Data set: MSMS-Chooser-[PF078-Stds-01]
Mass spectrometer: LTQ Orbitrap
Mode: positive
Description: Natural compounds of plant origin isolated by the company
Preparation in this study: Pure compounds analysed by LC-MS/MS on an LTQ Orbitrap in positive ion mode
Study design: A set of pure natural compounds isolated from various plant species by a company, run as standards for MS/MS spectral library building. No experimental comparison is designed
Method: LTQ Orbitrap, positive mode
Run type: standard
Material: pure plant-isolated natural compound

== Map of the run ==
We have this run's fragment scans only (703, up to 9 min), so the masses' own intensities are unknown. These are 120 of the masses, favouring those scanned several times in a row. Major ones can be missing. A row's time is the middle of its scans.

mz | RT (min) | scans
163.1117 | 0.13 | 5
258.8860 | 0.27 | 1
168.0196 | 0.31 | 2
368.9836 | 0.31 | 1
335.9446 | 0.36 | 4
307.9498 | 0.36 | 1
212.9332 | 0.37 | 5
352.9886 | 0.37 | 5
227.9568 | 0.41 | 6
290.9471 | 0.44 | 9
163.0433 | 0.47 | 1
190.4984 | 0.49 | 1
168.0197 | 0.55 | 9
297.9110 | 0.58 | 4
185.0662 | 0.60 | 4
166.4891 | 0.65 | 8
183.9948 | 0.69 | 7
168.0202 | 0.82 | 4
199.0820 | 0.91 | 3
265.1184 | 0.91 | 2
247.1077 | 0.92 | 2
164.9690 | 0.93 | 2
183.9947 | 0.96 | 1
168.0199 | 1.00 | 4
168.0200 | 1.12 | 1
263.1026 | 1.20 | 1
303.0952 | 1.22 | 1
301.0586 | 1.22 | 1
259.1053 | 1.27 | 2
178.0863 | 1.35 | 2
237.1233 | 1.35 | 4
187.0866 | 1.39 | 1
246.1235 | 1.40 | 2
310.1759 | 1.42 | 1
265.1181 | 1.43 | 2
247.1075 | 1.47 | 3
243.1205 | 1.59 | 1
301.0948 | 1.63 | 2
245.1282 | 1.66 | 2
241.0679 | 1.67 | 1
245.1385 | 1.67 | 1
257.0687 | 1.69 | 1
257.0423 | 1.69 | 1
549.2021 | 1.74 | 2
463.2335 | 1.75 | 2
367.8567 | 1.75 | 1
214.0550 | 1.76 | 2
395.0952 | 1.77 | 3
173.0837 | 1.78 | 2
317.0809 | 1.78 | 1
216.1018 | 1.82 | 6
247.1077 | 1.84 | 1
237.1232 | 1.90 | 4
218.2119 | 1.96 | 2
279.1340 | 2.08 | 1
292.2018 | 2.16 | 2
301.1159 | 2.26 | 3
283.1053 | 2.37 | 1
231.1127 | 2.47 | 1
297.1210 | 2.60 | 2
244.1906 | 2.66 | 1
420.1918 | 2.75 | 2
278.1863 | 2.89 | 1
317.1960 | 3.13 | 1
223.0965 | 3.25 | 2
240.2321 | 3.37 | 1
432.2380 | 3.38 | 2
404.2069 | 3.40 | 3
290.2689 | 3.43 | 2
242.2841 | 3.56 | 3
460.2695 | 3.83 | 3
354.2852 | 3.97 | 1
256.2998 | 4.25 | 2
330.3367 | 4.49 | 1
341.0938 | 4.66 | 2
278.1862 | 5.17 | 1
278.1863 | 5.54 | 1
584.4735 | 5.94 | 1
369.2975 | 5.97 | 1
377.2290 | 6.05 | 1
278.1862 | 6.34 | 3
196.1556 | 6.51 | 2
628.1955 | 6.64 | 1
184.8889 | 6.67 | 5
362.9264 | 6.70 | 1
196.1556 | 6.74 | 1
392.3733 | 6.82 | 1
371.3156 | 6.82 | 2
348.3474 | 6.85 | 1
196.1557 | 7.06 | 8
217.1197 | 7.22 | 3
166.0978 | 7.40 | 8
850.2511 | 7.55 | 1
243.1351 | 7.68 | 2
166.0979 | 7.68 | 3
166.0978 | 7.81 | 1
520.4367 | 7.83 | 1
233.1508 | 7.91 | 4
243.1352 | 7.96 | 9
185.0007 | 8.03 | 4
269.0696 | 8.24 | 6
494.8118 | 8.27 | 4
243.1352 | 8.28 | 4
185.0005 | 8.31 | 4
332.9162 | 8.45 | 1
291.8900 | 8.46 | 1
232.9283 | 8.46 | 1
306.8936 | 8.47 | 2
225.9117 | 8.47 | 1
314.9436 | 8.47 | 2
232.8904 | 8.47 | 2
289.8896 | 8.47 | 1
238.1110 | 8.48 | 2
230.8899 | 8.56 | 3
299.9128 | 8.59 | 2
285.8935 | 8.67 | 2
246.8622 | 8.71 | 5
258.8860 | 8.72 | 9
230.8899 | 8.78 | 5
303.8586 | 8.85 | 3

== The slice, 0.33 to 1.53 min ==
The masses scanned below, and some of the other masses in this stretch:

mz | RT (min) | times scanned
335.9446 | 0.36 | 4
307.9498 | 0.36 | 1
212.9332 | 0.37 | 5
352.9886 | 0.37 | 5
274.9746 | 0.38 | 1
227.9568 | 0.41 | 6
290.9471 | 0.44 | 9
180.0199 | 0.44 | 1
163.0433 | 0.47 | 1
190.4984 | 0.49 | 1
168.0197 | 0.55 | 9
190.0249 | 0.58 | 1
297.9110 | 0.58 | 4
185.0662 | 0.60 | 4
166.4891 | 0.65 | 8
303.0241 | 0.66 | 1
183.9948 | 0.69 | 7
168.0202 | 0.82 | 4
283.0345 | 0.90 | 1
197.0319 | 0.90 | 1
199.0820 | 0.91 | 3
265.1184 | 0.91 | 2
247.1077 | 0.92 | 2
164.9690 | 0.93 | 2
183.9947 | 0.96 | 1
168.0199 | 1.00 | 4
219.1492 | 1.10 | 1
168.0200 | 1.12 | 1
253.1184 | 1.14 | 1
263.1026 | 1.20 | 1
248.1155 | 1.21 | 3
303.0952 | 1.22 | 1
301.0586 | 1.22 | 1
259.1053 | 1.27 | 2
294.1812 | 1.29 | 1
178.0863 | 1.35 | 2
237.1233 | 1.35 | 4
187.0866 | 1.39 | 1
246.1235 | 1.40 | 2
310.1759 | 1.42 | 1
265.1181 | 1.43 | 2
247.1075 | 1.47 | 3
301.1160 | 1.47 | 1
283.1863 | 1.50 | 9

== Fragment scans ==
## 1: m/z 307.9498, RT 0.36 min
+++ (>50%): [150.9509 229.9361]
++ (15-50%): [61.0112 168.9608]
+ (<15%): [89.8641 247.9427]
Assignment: Reads as inorganic or metal-containing ion.

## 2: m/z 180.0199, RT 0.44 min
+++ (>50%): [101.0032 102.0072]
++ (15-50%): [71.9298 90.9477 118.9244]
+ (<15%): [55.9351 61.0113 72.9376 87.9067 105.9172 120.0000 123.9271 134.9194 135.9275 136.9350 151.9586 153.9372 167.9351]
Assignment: Best ion formula, uncertain: C5H7N3NaOS+.

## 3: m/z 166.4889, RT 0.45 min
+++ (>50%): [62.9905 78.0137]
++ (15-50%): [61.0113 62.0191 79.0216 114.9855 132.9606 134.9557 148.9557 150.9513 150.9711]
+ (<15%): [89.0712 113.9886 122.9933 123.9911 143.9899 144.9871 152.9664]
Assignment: Not annotated.

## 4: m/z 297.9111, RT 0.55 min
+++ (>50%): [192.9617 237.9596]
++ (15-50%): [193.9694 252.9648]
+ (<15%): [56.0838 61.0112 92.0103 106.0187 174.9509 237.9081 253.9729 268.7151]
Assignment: Reads as inorganic or metal-containing ion.

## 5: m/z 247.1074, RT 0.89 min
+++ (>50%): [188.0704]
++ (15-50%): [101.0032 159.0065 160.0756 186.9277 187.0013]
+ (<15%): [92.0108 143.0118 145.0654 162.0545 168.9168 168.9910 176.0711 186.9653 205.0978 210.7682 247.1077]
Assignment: Ion formula C13H15N2O3+; adduct and structure open.
Annotated peaks:
m/z 160.0756 C10H10NO+ (loss of C3H5NO2)
m/z 176.0711 C10H10NO2+ (loss of C3H5NO)
m/z 188.0704 C11H10NO2+ (loss of C2H5NO)
m/z 247.1077 precursor

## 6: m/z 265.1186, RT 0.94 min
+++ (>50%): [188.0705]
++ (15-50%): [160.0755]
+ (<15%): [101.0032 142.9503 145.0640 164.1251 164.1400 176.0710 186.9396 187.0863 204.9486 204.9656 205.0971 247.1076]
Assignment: Ion C13H17N2O4+, likely [M+H]+ of C13H16N2O4; structure open.
Annotated peaks:
m/z 160.0755 C10H10NO+ (loss of C3H7NO3)
m/z 176.0710 C10H10NO2+ (loss of C3H7NO2)
m/z 187.0863 C11H11N2O+ (loss of C2H6O3)
m/z 188.0705 C11H10NO2+ (loss of C2H7NO2)
m/z 205.0971 C11H13N2O2+ (loss of C2H4O2)
m/z 247.1076 C13H15N2O3+ (loss of H2O)
Ranked candidates for C13H16N2O4 [M+H]+:
COc1ccc2c(c1)NC(=O)C2(O)CCNC(C)=O 0.05
COc1ccc2c(c1)C(O)(CCNC(C)=O)C(=O)N2 (in silico) 0.05
not listed 0.90

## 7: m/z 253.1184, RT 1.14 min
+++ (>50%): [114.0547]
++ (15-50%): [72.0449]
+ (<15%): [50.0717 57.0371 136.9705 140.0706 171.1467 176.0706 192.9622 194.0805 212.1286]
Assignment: Ion C12H17N2O4+, likely [M+H]+ of C12H16N2O4; structure open.
Annotated peaks:
m/z 72.0449 C3H6NO+ (loss of C9H11NO3)
m/z 114.0547 C5H8NO2+ (loss of C7H9NO2)
m/z 140.0706 C7H10NO2+ (loss of C5H7NO2)
m/z 176.0706 C10H10NO2+ (loss of C2H7NO2)
m/z 194.0805 C10H12NO3+ (loss of C2H5NO)

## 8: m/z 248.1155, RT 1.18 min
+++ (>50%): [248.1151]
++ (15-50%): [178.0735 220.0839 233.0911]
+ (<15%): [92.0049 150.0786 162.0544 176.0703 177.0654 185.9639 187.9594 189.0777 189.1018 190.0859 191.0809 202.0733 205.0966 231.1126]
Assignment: Probably not a sample metabolite as such: calcium adduct ion, CaC9H22NO4+.

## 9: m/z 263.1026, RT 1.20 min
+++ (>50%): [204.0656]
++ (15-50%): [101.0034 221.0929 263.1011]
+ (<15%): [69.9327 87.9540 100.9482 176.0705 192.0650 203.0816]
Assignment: Ion C13H15N2O4+, likely [M+H]+ of C13H14N2O4; structure open.
Annotated peaks:
m/z 176.0705 C10H10NO2+ (loss of C3H5NO2)
m/z 192.0650 C10H10NO3+ (loss of C3H5NO)
m/z 203.0816 C11H11N2O2+ (loss of C2H4O2)
m/z 204.0656 C11H10NO3+ (loss of C2H5NO)
m/z 221.0929 C11H13N2O3+ (loss of C2H2O)
m/z 263.1011 precursor

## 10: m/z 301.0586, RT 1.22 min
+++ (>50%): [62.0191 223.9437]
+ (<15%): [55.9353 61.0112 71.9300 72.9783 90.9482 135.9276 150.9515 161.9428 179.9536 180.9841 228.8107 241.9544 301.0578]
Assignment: Comes out with scan 9, and the two masses fit one molecule, C13H14N2O4, as [M+H]+ there and [M+K]+ here. So this ion is probably C13H14KN2O4+.

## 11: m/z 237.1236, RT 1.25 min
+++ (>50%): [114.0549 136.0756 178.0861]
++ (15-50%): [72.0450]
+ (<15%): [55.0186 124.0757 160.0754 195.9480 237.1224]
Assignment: Ion C12H17N2O3+, likely [M+H]+ of C12H16N2O3; structure open. Class: Organooxygen compounds.
Annotated peaks:
m/z 55.0186 C3H3O+ (loss of C9H14N2O2)
m/z 72.0450 C3H6NO+ (loss of C9H11NO2)
m/z 114.0549 C5H8NO2+ (loss of C7H9NO)
m/z 124.0757 C7H10NO+ (loss of C5H7NO2)
m/z 136.0756 C8H10NO+ (loss of C4H7NO2)
m/z 160.0754 C10H10NO+ (loss of C2H7NO2)
m/z 178.0861 C10H12NO2+ (loss of C2H5NO)
m/z 237.1224 precursor
Ranked candidates for C12H16N2O3 [M+H]+:
N1-Acetyl-5-methoxykynuramine, COc1ccc(N)c(C(=O)CCNC(C)=O)c1 0.38
not listed 0.62

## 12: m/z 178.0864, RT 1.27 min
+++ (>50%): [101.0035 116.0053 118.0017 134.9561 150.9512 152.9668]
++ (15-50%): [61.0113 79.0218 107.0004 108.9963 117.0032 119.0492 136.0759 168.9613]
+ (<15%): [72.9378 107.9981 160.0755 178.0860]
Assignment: Best ion formula, uncertain: C10H12NO2+. Possibly formed in the source. Much of the strong signal is not assigned to this ion.

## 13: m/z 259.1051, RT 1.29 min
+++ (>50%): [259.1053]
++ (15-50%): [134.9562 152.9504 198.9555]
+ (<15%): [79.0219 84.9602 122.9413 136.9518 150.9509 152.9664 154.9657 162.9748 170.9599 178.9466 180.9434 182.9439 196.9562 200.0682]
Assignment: Ion formula C12H16N2NaO3+; adduct and structure open. This ion alone may not settle the call. Much of the strong signal is not assigned to this ion.

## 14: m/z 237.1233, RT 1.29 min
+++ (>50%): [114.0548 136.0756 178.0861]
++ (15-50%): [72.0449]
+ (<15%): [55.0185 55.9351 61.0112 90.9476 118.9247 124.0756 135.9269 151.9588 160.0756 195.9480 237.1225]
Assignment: Ion C12H17N2O3+, likely [M+H]+ of C12H16N2O3; structure open. Class: Organooxygen compounds.
Annotated peaks:
m/z 55.0185 C3H3O+ (loss of C9H14N2O2)
m/z 72.0449 C3H6NO+ (loss of C9H11NO2)
m/z 114.0548 C5H8NO2+ (loss of C7H9NO)
m/z 124.0756 C7H10NO+ (loss of C5H7NO2)
m/z 136.0756 C8H10NO+ (loss of C4H7NO2)
m/z 160.0756 C10H10NO+ (loss of C2H7NO2)
m/z 178.0861 C10H12NO2+ (loss of C2H5NO)
m/z 237.1225 precursor
Ranked candidates for C12H16N2O3 [M+H]+:
N1-Acetyl-5-methoxykynuramine, COc1ccc(N)c(C(=O)CCNC(C)=O)c1 0.38
not listed 0.62

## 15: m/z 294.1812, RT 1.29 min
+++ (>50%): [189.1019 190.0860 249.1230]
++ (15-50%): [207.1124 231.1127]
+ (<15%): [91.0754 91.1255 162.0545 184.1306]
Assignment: Ion C15H24N3O3+, likely [M+H]+ of C15H23N3O3; structure open.
Annotated peaks:
m/z 162.0545 C9H8NO2+ (loss of C6H16N2O)
m/z 189.1019 C11H13N2O+ (loss of C4H11NO2)
m/z 190.0860 C11H12NO2+ (loss of C4H12N2O)
m/z 207.1124 C11H15N2O2+ (loss of C4H9NO)
m/z 231.1127 C13H15N2O2+
m/z 249.1230 C13H17N2O3+ (loss of C2H7N)
Ranked candidates for C15H23N3O3 [M+H]+:
CN(C)C1CC(C(C)(C)CO)Nc2ccc([N+](=O)[O-])cc21 0.14
not listed 0.86

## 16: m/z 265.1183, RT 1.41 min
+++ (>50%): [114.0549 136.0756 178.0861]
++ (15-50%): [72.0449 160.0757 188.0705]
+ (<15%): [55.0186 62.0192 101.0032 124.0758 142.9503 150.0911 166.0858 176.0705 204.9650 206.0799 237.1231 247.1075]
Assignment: N-gamma-Acetyl-N-2-formyl-5-methoxykynurenamine, C13H16N2O4, [M+H]+, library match (level 2). SMILES COc1ccc(NC=O)c(C(=O)CCNC(C)=O)c1. Belongs to Organic oxygen compounds / Organooxygen compounds.
Annotated peaks:
m/z 55.0186 C3H3O+
m/z 72.0449 C3H6NO+ (loss of C10H11NO3)
m/z 114.0549 C5H8NO2+ (piece *C(=O)CCNC(C)=O)
m/z 124.0758 C7H10NO+ (loss of C6H7NO3)
m/z 136.0756 C8H10NO+ (loss of C5H7NO3)
m/z 150.0911 C9H12NO+ (loss of C4H5NO3)
m/z 160.0757 C10H10NO+ (loss of C3H7NO3)
m/z 166.0858 C9H12NO2+ (loss of C4H5NO2)
m/z 176.0705 C10H10NO2+ (loss of C3H7NO2)
m/z 178.0861 C10H12NO2+ (loss of C3H5NO2)
m/z 188.0705 C11H10NO2+ (loss of C2H7NO2)
m/z 206.0799 C11H12NO3+ (piece *CCC(=O)c1cc(OC)ccc1NC=O)
m/z 237.1231 C12H17N2O3+ (loss of CO)
m/z 247.1075 C13H15N2O3+ (loss of H2O)

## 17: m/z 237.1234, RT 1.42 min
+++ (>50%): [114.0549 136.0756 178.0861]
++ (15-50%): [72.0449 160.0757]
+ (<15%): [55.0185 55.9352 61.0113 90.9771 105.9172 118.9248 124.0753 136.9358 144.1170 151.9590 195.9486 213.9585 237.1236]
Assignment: Ion C12H17N2O3+, likely [M+H]+ of C12H16N2O3; structure open. Class: Organooxygen compounds.
Annotated peaks:
m/z 55.0185 C3H3O+ (loss of C9H14N2O2)
m/z 72.0449 C3H6NO+ (loss of C9H11NO2)
m/z 114.0549 C5H8NO2+ (loss of C7H9NO)
m/z 124.0753 C7H10NO+ (loss of C5H7NO2)
m/z 136.0756 C8H10NO+ (loss of C4H7NO2)
m/z 160.0757 C10H10NO+ (loss of C2H7NO2)
m/z 178.0861 C10H12NO2+ (loss of C2H5NO)
m/z 237.1236 precursor
Ranked candidates for C12H16N2O3 [M+H]+:
N1-Acetyl-5-methoxykynuramine, COc1ccc(N)c(C(=O)CCNC(C)=O)c1 0.38
not listed 0.62

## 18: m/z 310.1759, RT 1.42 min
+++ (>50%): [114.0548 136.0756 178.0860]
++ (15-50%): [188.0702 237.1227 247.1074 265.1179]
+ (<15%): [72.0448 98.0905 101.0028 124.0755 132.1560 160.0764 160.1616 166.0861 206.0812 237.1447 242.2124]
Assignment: Best ion formula, uncertain: C15H24N3O4+.
Annotated peaks:
m/z 72.0448 C3H6NO+
m/z 114.0548 C5H8NO2+ (loss of C10H16N2O2)
m/z 124.0755 C7H10NO+ (loss of C8H14N2O3)
m/z 136.0756 C8H10NO+ (loss of C7H14N2O3)
m/z 160.0764 C10H10NO+ (loss of C5H14N2O3)
m/z 178.0860 C10H12NO2+ (loss of C5H12N2O2)
m/z 237.1227 C12H17N2O3+ (loss of C3H7NO)
m/z 247.1074 C13H15N2O3+
m/z 265.1179 C13H17N2O4+ (loss of C2H7N)

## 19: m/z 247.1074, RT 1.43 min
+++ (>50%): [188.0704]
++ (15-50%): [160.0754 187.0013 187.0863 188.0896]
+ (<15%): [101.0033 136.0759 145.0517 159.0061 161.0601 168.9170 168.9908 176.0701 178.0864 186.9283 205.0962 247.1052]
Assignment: Comes out with scan 16, and together they fit one molecule, C13H16N2O4, as [M+H]+ there and [M+H-H2O]+ here. That would make the ion C13H15N2O3+.
Annotated peaks:
m/z 136.0759 C8H10NO+ (loss of C5H5NO2)
m/z 160.0754 C10H10NO+ (loss of C3H5NO2)
m/z 176.0701 C10H10NO2+ (loss of C3H5NO)
m/z 178.0864 C10H12NO2+ (loss of C3H3NO)
m/z 187.0863 C11H11N2O+ (loss of C2H4O2)
m/z 188.0704 C11H10NO2+ (loss of C2H5NO)
m/z 247.1052 precursor

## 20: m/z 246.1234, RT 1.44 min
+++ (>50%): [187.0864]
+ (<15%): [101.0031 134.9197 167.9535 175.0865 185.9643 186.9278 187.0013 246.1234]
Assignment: Ion C13H16N3O2+, likely [M+H]+ of C13H15N3O2; structure open.
Annotated peaks:
m/z 187.0864 C11H11N2O+ (loss of C2H5NO)
m/z 246.1234 precursor

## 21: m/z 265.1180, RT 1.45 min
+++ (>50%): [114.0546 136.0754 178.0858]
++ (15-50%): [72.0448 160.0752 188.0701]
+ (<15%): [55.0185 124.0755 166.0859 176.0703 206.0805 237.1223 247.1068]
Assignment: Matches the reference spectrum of N-gamma-Acetyl-N-2-formyl-5-methoxykynurenamine. Formula C13H16N2O4, ion [M+H]+, structure COc1ccc(NC=O)c(C(=O)CCNC(C)=O)c1. Belongs to Organooxygen compounds.
Annotated peaks:
m/z 55.0185 C3H3O+
m/z 72.0448 C3H6NO+ (loss of C10H11NO3)
m/z 114.0546 C5H8NO2+ (piece *C(=O)CCNC(C)=O)
m/z 124.0755 C7H10NO+ (loss of C6H7NO3)
m/z 136.0754 C8H10NO+ (loss of C5H7NO3)
m/z 160.0752 C10H10NO+ (loss of C3H7NO3)
m/z 166.0859 C9H12NO2+ (loss of C4H5NO2)
m/z 176.0703 C10H10NO2+ (loss of C3H7NO2)
m/z 178.0858 C10H12NO2+ (loss of C3H5NO2)
m/z 188.0701 C11H10NO2+ (loss of C2H7NO2)
m/z 206.0805 C11H12NO3+ (piece *CCC(=O)c1cc(OC)ccc1NC=O)
m/z 237.1223 C12H17N2O3+ (loss of CO)
m/z 247.1068 C13H15N2O3+ (loss of H2O)

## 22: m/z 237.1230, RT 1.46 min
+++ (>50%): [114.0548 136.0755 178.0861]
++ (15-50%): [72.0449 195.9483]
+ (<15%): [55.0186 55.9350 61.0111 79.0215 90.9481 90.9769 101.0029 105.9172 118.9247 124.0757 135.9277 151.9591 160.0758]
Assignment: Ion C12H17N2O3+, likely [M+H]+ of C12H16N2O3; structure open. Class: Organooxygen compounds.
Annotated peaks:
m/z 55.0186 C3H3O+ (loss of C9H14N2O2)
m/z 72.0449 C3H6NO+ (loss of C9H11NO2)
m/z 114.0548 C5H8NO2+ (loss of C7H9NO)
m/z 124.0757 C7H10NO+ (loss of C5H7NO2)
m/z 136.0755 C8H10NO+ (loss of C4H7NO2)
m/z 160.0758 C10H10NO+ (loss of C2H7NO2)
m/z 178.0861 C10H12NO2+ (loss of C2H5NO)
Ranked candidates for C12H16N2O3 [M+H]+:
N1-Acetyl-5-methoxykynuramine, COc1ccc(N)c(C(=O)CCNC(C)=O)c1 0.38
not listed 0.62

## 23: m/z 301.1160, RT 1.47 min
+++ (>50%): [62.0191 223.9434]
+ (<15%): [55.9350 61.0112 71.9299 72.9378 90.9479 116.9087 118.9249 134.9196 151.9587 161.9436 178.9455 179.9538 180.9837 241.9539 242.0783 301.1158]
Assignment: Probably not a sample metabolite as such: iron adduct ion, FeC11H25N4S+.

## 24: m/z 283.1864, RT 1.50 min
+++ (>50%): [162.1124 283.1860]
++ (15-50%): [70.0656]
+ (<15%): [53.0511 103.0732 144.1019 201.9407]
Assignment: Likely Bis-tris propane, OCC(CO)(CO)NCCCNC(CO)(CO)CO (C11H26N2O6, [M+H]+). Class: Organonitrogen compounds.
Annotated peaks:
m/z 70.0656 C4H8N+
m/z 144.1019 C7H14NO2+
m/z 162.1124 C7H16NO3+ (piece *CCCNC(CO)(CO)CO)
m/z 283.1860 precursor
Ranked candidates for C11H26N2O6 [M+H]+:
Bis-tris propane, OCC(CO)(CO)NCCCNC(CO)(CO)CO 0.73
not listed 0.27

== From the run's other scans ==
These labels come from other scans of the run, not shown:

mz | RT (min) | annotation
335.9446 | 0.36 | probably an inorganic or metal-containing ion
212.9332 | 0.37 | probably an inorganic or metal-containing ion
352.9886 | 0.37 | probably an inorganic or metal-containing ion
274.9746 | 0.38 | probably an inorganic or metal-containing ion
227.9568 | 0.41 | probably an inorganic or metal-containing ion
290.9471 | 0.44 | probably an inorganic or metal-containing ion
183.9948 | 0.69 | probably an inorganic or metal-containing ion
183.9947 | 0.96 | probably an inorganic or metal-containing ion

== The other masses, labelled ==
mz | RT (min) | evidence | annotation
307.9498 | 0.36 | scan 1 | probably an inorganic or metal-containing ion
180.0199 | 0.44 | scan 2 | tentatively C5H7N3NaOS+
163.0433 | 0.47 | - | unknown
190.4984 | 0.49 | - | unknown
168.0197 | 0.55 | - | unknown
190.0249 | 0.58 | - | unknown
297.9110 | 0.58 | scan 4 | probably an inorganic or metal-containing ion
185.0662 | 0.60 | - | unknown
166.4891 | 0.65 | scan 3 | unknown
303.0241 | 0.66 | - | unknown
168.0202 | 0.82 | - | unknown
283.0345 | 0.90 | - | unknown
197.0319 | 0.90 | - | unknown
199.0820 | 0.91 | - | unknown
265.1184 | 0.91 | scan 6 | probably C13H16N2O4 [M+H]+
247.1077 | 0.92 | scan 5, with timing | probably [M+H-H2O]+ of the molecule that gives 265.1184 (C13H16N2O4)
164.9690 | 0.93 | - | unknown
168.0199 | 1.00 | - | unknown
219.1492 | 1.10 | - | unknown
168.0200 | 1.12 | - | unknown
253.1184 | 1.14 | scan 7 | probably C12H16N2O4 [M+H]+
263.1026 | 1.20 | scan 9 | probably C13H14N2O4 [M+H]+
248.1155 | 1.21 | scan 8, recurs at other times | probably a calcium adduct ion (perhaps background, or a peak's tail)
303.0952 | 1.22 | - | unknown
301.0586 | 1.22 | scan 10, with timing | probably [M+K]+ of the molecule that gives 263.1026 (C13H14N2O4)
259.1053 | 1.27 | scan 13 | probably C12H16N2NaO3+ (the spectrum may be mixed)
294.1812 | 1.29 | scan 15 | probably C15H23N3O3 [M+H]+
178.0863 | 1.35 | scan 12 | tentatively C10H12NO2+ (the spectrum may be mixed)
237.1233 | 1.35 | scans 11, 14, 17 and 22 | probably C12H16N2O3 [M+H]+
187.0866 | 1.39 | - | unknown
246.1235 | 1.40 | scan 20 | probably C13H15N3O2 [M+H]+
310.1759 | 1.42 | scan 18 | tentatively C15H24N3O4+
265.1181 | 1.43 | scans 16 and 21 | putatively N-gamma-Acetyl-N-2-formyl-5-methoxykynurenamine, C13H16N2O4 [M+H]+
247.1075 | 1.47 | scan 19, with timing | probably [M+H-H2O]+ of the molecule that gives 265.1181 (C13H16N2O4)
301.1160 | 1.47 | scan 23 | probably an iron adduct ion
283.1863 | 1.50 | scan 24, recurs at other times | likely Bis-tris propane, C11H26N2O6 [M+H]+, usually a lab contaminant (perhaps background, or a peak's tail)

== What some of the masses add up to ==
- At 0.91 min, 2 masses probably come from one molecule, C13H16N2O4: 265.1184 [M+H]+ and 247.1077 [M+H-H2O]+.
- At 1.20 min, 2 masses probably come from one molecule, C13H14N2O4: 263.1026 [M+H]+ and 301.0586 [M+K]+.
- At 1.43 min, 2 masses probably come from one molecule, putatively N-gamma-Acetyl-N-2-formyl-5-methoxykynurenamine (C13H16N2O4): 265.1181 [M+H]+ and 247.1075 [M+H-H2O]+.